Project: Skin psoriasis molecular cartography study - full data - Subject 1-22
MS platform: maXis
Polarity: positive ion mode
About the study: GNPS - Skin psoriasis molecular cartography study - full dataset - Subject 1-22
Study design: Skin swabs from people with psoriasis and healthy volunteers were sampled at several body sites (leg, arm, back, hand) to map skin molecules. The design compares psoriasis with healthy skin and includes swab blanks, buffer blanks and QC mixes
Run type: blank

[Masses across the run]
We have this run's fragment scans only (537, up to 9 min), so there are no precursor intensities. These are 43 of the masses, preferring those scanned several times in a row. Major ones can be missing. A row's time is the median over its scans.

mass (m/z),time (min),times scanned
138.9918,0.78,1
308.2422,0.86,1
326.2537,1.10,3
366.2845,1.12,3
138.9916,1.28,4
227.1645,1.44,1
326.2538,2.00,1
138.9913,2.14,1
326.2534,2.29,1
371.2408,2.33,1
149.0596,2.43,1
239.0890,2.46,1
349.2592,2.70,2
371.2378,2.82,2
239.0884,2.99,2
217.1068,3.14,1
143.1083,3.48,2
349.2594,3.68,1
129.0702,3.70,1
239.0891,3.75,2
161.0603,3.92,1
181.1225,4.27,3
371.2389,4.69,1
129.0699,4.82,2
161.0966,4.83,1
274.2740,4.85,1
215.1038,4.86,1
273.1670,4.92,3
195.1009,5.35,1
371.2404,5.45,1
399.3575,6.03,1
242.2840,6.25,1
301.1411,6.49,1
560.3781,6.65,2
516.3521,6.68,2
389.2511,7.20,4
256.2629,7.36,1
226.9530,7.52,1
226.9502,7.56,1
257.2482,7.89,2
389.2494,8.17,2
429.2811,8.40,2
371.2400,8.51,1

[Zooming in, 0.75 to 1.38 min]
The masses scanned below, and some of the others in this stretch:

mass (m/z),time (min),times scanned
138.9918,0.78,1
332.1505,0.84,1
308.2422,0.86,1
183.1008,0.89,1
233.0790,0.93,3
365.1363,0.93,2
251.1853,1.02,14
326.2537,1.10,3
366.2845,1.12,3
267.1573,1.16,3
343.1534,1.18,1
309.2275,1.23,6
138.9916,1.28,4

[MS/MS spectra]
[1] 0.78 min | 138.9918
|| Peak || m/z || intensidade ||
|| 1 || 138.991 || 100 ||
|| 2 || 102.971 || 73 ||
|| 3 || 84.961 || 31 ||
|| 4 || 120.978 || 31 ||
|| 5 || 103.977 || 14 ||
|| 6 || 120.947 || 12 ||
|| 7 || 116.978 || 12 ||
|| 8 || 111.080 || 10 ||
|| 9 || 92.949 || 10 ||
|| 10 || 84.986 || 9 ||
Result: Probably not a sample metabolite as such: calcium adduct ion, CaCH7O5+. (p = 0.79)

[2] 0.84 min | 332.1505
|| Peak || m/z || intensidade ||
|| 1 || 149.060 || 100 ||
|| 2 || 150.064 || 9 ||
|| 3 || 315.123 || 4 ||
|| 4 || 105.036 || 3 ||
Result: [M+NH4]+ of C18H18O5; best candidate, uncertain: Diethylene glycol dibenzoate, O=C(OCCOCCOC(=O)c1ccccc1)c1ccccc1. (p = 0.65). Class: Benzene and substituted derivatives.
Structure candidates for C18H18O5 [M+NH4]+, most likely first:
Diethylene glycol dibenzoate, O=C(OCCOCCOC(=O)c1ccccc1)c1ccccc1 65%
something else 35%
Fragment ions:
m/z 149.060 C9H9O2+

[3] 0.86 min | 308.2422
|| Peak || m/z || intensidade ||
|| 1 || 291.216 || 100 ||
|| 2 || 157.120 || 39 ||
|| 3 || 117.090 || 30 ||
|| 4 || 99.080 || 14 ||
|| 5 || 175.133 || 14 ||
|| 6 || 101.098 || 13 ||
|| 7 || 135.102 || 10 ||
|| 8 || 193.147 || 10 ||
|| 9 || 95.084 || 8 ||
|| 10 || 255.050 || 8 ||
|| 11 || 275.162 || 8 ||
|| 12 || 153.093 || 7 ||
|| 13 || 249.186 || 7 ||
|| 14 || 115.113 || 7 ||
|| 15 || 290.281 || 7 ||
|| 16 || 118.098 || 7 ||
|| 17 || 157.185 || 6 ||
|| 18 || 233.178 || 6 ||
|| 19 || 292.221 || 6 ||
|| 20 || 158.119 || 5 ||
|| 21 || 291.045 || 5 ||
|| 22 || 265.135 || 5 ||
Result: C15H34NO5+; most likely C15H30O5 as [M+NH4]+. No structure assigned. (p = 0.85).
Structure candidates for C15H30O5 [M+NH4]+, most likely first:
C=CCOCC(C)OCC(C)OCC(C)OCC(C)O 14%
something else 86%
Fragment ions:
m/z 99.080 C6H11O+
m/z 115.113 C7H15O+
m/z 117.090 C6H13O2+
m/z 135.102 C6H15O3+
m/z 175.133 C9H19O3+
m/z 291.216 C15H31O5+ loss of NH3

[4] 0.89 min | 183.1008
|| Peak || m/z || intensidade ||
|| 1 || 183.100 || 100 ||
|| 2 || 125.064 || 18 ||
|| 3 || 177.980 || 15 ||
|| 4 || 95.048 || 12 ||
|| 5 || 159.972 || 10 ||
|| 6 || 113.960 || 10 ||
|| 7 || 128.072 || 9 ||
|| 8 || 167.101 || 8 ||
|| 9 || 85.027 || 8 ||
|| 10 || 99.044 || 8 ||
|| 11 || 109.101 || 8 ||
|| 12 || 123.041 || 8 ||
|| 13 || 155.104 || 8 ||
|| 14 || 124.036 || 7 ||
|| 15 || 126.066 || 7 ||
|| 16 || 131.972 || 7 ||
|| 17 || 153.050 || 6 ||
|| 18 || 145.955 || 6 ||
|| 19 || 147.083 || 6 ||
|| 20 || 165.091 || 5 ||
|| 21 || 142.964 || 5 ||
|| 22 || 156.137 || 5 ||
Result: Ion formula probably C10H15O3+. Possibly formed in the source.

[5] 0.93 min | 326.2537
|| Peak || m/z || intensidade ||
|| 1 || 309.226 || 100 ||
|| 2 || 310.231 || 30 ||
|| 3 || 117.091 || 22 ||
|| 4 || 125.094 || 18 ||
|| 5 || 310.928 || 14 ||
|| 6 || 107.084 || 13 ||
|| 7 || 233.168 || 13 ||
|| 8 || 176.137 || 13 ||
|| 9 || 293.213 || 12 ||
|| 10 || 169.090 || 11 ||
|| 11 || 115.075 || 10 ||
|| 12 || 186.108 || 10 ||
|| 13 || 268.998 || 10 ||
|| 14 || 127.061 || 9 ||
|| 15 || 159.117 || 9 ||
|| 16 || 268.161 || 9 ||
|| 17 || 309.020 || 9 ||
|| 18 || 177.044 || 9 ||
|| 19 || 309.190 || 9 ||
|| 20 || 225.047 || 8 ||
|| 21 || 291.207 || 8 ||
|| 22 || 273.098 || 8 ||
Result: Ion formula probably C15H36NO6+. Another ion of the same compound would help confirm this. (p = 0.87).
Fragment ions:
m/z 115.075 C6H11O2+
m/z 117.091 C6H13O2+
m/z 159.117 C12H15+
m/z 309.226 C15H33O6+ loss of NH3

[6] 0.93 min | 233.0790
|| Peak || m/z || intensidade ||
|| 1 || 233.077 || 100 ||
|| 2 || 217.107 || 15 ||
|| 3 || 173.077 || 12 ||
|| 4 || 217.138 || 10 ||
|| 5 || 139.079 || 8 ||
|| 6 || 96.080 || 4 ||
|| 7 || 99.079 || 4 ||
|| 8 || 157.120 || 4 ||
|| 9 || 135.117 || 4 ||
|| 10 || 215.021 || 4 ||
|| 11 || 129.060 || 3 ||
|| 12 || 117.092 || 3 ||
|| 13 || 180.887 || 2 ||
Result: Unknown.

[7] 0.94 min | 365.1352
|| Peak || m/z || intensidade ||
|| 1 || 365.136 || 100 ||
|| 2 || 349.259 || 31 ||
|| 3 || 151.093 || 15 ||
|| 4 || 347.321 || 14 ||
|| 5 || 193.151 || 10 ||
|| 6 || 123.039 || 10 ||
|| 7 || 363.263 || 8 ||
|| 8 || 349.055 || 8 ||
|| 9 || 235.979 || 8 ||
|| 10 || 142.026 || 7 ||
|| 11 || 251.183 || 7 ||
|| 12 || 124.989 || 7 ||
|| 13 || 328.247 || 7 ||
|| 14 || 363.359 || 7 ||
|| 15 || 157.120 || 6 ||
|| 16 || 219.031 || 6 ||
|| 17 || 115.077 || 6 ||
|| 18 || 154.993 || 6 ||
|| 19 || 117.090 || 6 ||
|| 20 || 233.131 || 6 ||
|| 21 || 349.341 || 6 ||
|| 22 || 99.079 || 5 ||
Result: Ion formula probably C20H22NaO5+. Another ion of the same compound would help confirm this.

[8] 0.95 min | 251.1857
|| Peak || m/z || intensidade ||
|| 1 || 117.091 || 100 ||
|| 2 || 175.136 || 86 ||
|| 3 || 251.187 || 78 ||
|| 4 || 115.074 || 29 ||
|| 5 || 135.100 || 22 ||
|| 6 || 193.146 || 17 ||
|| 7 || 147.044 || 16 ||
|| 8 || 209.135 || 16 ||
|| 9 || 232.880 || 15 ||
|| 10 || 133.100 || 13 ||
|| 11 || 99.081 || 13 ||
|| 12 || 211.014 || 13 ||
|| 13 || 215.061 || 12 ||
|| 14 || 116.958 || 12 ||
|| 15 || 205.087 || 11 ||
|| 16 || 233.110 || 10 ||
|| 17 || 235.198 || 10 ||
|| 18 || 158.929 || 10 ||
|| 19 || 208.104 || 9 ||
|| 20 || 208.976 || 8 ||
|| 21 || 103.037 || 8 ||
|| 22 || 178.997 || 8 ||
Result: Low-mass fragments fit 135.100 C6H15O3+.

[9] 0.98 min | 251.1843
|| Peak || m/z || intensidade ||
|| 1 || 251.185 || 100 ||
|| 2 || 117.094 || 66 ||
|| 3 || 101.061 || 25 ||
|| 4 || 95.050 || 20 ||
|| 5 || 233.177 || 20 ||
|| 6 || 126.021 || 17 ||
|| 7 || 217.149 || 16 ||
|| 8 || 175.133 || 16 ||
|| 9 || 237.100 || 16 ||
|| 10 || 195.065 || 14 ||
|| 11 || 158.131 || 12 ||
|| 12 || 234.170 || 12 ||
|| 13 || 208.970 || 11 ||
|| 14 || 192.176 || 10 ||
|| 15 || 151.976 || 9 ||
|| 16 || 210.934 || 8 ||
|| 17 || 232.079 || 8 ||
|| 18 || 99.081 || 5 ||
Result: Unassigned.

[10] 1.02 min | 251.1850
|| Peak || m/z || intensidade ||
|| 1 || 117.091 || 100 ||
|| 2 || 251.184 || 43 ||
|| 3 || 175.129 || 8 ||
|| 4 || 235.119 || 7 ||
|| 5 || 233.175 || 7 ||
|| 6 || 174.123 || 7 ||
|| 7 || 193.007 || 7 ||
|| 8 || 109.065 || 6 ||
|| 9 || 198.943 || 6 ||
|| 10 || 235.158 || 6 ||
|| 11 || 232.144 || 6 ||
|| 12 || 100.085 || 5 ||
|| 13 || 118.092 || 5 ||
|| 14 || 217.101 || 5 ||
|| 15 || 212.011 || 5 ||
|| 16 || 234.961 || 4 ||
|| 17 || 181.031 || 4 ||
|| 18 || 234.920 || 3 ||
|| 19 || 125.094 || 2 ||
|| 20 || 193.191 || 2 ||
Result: [M+H]+ of C12H26O5, probably Tetrapropylene glycol, CC(O)COC(C)COC(C)COC(C)CO. (p = 0.72). Class: Organooxygen compounds.
Structure candidates for C12H26O5 [M+H]+, most likely first:
Tetrapropylene glycol, CC(O)COC(C)COC(C)COC(C)CO 72%
something else 28%
Fragment ions:
m/z 109.065 C7H9O+
m/z 117.091 C6H13O2+
m/z 233.175 C12H25O4+ loss of H2O
m/z 251.184 C12H27O5+ precursor

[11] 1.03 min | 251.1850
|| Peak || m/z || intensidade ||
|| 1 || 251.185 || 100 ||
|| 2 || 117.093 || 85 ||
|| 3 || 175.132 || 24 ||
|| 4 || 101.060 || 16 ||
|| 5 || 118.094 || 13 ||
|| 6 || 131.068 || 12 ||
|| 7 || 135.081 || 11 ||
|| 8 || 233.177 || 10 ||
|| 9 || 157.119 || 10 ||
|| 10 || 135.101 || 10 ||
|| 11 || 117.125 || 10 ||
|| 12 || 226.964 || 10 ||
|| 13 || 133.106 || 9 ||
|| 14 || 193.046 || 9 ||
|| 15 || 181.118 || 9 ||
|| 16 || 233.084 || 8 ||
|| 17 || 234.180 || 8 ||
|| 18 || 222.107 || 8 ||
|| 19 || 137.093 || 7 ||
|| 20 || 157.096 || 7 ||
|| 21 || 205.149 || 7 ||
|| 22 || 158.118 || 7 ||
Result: Ion formula probably C12H27O5+.

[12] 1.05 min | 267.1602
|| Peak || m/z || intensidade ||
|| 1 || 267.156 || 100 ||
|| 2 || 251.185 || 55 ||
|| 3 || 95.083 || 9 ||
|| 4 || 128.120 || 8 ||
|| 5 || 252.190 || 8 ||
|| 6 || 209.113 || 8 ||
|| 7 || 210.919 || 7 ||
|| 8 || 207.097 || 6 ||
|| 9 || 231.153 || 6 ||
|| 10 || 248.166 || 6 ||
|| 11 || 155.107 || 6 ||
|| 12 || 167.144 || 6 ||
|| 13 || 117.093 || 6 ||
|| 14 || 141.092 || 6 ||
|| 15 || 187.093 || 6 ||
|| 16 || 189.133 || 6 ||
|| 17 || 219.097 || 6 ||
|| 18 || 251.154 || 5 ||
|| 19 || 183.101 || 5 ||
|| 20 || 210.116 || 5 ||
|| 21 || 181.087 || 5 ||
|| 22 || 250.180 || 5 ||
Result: Low-mass fragments fit 167.144 C11H19O+, 155.107 C9H15O2+, 141.092 C8H13O2+.

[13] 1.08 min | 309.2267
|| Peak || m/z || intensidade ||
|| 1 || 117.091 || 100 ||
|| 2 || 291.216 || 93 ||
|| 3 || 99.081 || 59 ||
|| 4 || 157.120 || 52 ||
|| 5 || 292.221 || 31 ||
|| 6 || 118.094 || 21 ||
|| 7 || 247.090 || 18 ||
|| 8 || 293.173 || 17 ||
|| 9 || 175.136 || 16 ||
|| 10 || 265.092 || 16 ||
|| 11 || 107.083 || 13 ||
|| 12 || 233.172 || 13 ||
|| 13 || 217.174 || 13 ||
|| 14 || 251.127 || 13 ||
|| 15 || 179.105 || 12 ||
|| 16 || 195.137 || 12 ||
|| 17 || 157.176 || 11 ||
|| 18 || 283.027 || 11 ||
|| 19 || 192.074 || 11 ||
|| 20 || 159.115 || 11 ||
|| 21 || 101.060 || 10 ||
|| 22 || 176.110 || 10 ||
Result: Ion formula probably C15H33O6+. (p = 0.57).
Structure candidates for C15H32O6 [M+H]+, most likely first:
PPG (5), CC(O)COC(C)COC(C)COC(C)COC(C)CO 31%
1-[2,2-bis(1-hydroxypropoxymethyl)butoxy]propan-1-ol, CCC(O)OCC(CC)(COC(O)CC)COC(O)CC 9%
CC(O)COCC(C)OC(C)COCC(C)OC(C)CO 4%
something else 56%
Fragment ions:
m/z 99.081 C6H11O+
m/z 101.060 C5H9O2+
m/z 117.091 C6H13O2+
m/z 159.115 C12H15+
m/z 195.137 C12H19O2+
m/z 291.216 C15H31O5+ loss of H2O

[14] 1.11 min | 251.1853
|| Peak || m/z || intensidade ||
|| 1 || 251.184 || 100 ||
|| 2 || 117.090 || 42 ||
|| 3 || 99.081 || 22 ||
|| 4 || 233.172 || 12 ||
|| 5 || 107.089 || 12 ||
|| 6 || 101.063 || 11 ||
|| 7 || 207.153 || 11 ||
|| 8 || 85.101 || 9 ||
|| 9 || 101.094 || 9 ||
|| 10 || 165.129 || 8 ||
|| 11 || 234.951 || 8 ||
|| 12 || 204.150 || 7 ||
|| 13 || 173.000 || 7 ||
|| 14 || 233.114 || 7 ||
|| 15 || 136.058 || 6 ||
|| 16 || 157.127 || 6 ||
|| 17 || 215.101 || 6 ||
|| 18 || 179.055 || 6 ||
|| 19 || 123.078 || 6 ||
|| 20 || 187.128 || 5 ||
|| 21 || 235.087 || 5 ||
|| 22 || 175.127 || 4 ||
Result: Low-mass fragments fit 85.101 C6H13+. Tentative formulas, best first: C13H23N4O+, score 0.32; C12H27O5+, score 0.18.

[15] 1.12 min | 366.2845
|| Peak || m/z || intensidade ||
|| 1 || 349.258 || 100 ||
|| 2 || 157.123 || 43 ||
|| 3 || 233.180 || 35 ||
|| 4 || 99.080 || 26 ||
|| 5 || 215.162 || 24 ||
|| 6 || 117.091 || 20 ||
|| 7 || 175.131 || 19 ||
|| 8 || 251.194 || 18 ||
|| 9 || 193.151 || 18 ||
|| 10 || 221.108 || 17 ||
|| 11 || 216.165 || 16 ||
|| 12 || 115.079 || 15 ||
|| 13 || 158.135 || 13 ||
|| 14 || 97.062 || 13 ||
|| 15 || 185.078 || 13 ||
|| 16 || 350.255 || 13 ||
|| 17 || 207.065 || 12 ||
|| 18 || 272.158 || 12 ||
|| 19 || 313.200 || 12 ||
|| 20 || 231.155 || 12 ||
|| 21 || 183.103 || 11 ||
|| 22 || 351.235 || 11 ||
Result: Losses from the precursor: NH3 to 349.258. Low-mass fragments fit 157.123 C9H17O2+.

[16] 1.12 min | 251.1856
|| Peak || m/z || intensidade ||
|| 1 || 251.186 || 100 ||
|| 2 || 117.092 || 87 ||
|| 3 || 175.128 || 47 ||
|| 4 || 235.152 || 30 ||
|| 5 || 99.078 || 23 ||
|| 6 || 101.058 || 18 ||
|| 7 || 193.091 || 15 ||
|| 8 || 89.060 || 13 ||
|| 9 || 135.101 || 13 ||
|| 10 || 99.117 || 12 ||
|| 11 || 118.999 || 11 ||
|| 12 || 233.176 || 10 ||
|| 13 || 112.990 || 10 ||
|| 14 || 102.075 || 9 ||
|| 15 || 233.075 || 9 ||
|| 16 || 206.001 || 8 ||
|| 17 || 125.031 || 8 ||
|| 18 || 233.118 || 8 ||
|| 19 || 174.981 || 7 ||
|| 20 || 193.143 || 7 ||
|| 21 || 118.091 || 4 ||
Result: Losses from the precursor: H2O to 233.176. Low-mass fragments fit 135.101 C6H15O3+, 117.092 C6H13O2+, 99.117 C7H15+, 89.060 C4H9O2+.

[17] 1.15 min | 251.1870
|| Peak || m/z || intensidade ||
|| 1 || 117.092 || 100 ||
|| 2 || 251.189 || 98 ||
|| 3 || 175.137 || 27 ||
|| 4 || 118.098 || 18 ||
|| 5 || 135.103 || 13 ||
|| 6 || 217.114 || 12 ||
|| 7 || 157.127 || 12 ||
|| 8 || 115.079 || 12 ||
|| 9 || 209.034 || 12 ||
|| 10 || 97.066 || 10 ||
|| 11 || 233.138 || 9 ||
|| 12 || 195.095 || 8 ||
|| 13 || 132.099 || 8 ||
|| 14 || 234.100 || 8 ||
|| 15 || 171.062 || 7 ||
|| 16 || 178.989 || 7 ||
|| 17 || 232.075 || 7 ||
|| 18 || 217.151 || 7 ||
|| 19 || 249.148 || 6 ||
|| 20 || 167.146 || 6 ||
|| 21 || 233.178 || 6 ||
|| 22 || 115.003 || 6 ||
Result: Low-mass fragments fit 117.092 C6H13O2+.

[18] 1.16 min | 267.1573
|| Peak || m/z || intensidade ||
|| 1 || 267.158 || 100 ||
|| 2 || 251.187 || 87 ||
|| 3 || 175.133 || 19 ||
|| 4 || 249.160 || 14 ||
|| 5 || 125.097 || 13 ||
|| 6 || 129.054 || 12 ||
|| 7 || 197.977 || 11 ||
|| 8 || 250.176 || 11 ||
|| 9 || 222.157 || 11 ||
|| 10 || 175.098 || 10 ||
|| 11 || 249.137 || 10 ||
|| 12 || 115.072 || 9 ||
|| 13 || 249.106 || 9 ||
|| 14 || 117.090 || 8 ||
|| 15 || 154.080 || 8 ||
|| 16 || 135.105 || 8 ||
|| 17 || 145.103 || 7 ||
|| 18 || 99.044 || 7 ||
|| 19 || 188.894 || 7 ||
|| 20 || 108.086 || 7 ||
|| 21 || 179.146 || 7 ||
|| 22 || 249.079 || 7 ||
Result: Ion formula probably C15H23O4+. A better scan would help confirm this.

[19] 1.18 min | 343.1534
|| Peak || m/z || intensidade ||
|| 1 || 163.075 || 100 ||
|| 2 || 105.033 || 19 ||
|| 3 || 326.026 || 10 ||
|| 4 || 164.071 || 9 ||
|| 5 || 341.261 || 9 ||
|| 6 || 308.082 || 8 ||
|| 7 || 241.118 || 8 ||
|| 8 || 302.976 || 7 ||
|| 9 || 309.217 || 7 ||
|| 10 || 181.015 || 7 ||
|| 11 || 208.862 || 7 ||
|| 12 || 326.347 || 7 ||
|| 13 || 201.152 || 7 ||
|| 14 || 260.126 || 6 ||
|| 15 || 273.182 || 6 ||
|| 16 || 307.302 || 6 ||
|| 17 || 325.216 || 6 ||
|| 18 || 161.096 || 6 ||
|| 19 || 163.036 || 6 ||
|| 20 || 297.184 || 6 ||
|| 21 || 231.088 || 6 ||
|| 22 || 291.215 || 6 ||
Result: Likely Di(propylene glycol) dibenzoate, CC(COCC(C)OC(=O)c1ccccc1)OC(=O)c1ccccc1 or a close isomer (C20H22O5, [M+H]+). (p = 0.74).
Structure candidates for C20H22O5 [M+H]+, most likely first:
Di(propylene glycol) dibenzoate, CC(COCC(C)OC(=O)c1ccccc1)OC(=O)c1ccccc1 43%
2-(2-benzoyloxypropoxy)propyl benzoate, CC(COC(=O)c1ccccc1)OCC(C)OC(=O)c1ccccc1 6%
3-(3-benzoyloxypropoxy)propyl benzoate, O=C(OCCCOCCCOC(=O)c1ccccc1)c1ccccc1 5%
something else 46%
Fragment ions:
m/z 105.033 C7H5O+
m/z 161.096 C11H13O+
m/z 163.075 C10H11O2+

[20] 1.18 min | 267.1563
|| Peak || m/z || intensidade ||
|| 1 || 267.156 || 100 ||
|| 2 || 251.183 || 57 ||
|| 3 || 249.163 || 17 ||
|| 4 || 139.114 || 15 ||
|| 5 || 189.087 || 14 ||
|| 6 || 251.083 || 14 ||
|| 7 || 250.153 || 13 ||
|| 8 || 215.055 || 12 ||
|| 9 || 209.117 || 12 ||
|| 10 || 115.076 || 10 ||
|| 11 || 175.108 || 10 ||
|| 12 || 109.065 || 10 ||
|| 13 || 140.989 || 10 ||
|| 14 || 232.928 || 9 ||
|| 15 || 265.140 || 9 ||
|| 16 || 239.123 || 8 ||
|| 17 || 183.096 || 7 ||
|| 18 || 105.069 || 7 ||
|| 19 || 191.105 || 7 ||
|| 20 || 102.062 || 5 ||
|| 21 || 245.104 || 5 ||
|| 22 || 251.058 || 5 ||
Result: No annotation.

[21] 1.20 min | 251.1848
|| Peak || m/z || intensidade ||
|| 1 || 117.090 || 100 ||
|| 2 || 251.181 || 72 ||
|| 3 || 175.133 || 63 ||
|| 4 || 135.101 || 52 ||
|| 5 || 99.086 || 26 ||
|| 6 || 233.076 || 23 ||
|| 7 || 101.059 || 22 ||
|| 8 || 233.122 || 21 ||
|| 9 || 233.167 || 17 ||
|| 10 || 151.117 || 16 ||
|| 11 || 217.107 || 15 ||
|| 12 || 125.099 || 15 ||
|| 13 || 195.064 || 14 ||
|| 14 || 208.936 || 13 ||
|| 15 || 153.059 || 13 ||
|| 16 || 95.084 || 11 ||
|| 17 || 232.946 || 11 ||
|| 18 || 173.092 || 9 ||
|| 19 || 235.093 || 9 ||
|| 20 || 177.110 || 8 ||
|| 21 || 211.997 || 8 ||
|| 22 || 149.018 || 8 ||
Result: Low-mass fragments fit 135.101 C6H15O3+. Tentative formulas, best first: C12H27O5+, score 0.27.

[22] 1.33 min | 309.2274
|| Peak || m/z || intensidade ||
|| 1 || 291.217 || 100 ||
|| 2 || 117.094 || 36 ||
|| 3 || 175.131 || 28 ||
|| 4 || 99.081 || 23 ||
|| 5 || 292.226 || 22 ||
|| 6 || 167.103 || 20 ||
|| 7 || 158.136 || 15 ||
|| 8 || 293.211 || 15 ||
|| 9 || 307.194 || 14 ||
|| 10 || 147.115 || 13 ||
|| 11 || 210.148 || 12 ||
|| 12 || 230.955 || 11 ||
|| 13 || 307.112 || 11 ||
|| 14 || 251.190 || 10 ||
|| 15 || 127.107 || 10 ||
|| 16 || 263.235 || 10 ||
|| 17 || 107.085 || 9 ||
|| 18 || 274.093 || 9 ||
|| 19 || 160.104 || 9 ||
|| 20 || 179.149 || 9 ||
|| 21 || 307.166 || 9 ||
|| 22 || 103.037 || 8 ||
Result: Losses from the precursor: H2O to 291.217. Low-mass fragments fit 107.085 C8H11+.

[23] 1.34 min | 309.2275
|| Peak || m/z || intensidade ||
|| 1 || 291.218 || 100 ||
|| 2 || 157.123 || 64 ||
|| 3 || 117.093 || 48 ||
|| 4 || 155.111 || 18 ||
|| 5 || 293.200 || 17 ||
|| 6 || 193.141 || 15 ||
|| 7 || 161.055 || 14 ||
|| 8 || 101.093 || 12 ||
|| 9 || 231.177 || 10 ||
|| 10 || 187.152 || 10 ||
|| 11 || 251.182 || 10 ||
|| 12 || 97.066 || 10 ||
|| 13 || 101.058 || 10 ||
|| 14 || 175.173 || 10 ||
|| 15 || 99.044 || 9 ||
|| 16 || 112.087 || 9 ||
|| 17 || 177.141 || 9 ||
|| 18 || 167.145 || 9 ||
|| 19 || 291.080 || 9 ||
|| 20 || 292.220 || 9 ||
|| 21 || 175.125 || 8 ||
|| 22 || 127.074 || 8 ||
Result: Losses from the precursor: H2O to 291.218.

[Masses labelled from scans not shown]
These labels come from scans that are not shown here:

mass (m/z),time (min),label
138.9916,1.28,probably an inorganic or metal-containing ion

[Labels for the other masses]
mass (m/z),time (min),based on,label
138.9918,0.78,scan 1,probably a calcium adduct ion
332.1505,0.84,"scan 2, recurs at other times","tentatively Diethylene glycol dibenzoate, C18H18O5 [M+NH4]+, usually a lab contaminant (perhaps background, or a peak's tail)"
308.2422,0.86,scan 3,probably C15H30O5 [M+NH4]+
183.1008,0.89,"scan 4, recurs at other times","tentatively C10H15O3+ (perhaps background, or a peak's tail)"
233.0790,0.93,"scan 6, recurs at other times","not assigned (perhaps background, or a peak's tail)"
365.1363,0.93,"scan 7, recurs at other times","tentatively C20H22NaO5+ (perhaps background, or a peak's tail)"
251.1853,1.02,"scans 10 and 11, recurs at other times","likely Tetrapropylene glycol, C12H26O5 [M+H]+, usually a lab contaminant (perhaps background, or a peak's tail)"
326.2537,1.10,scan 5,tentatively C15H36NO6+
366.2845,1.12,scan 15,not assigned
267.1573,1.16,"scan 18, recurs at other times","tentatively C15H23O4+ (perhaps background, or a peak's tail)"
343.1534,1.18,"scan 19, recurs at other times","likely Di(propylene glycol) dibenzoate or an isomer, C20H22O5 [M+H]+, usually a lab contaminant (perhaps background, or a peak's tail)"
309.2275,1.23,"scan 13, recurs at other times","tentatively C15H33O6+ (perhaps background, or a peak's tail)"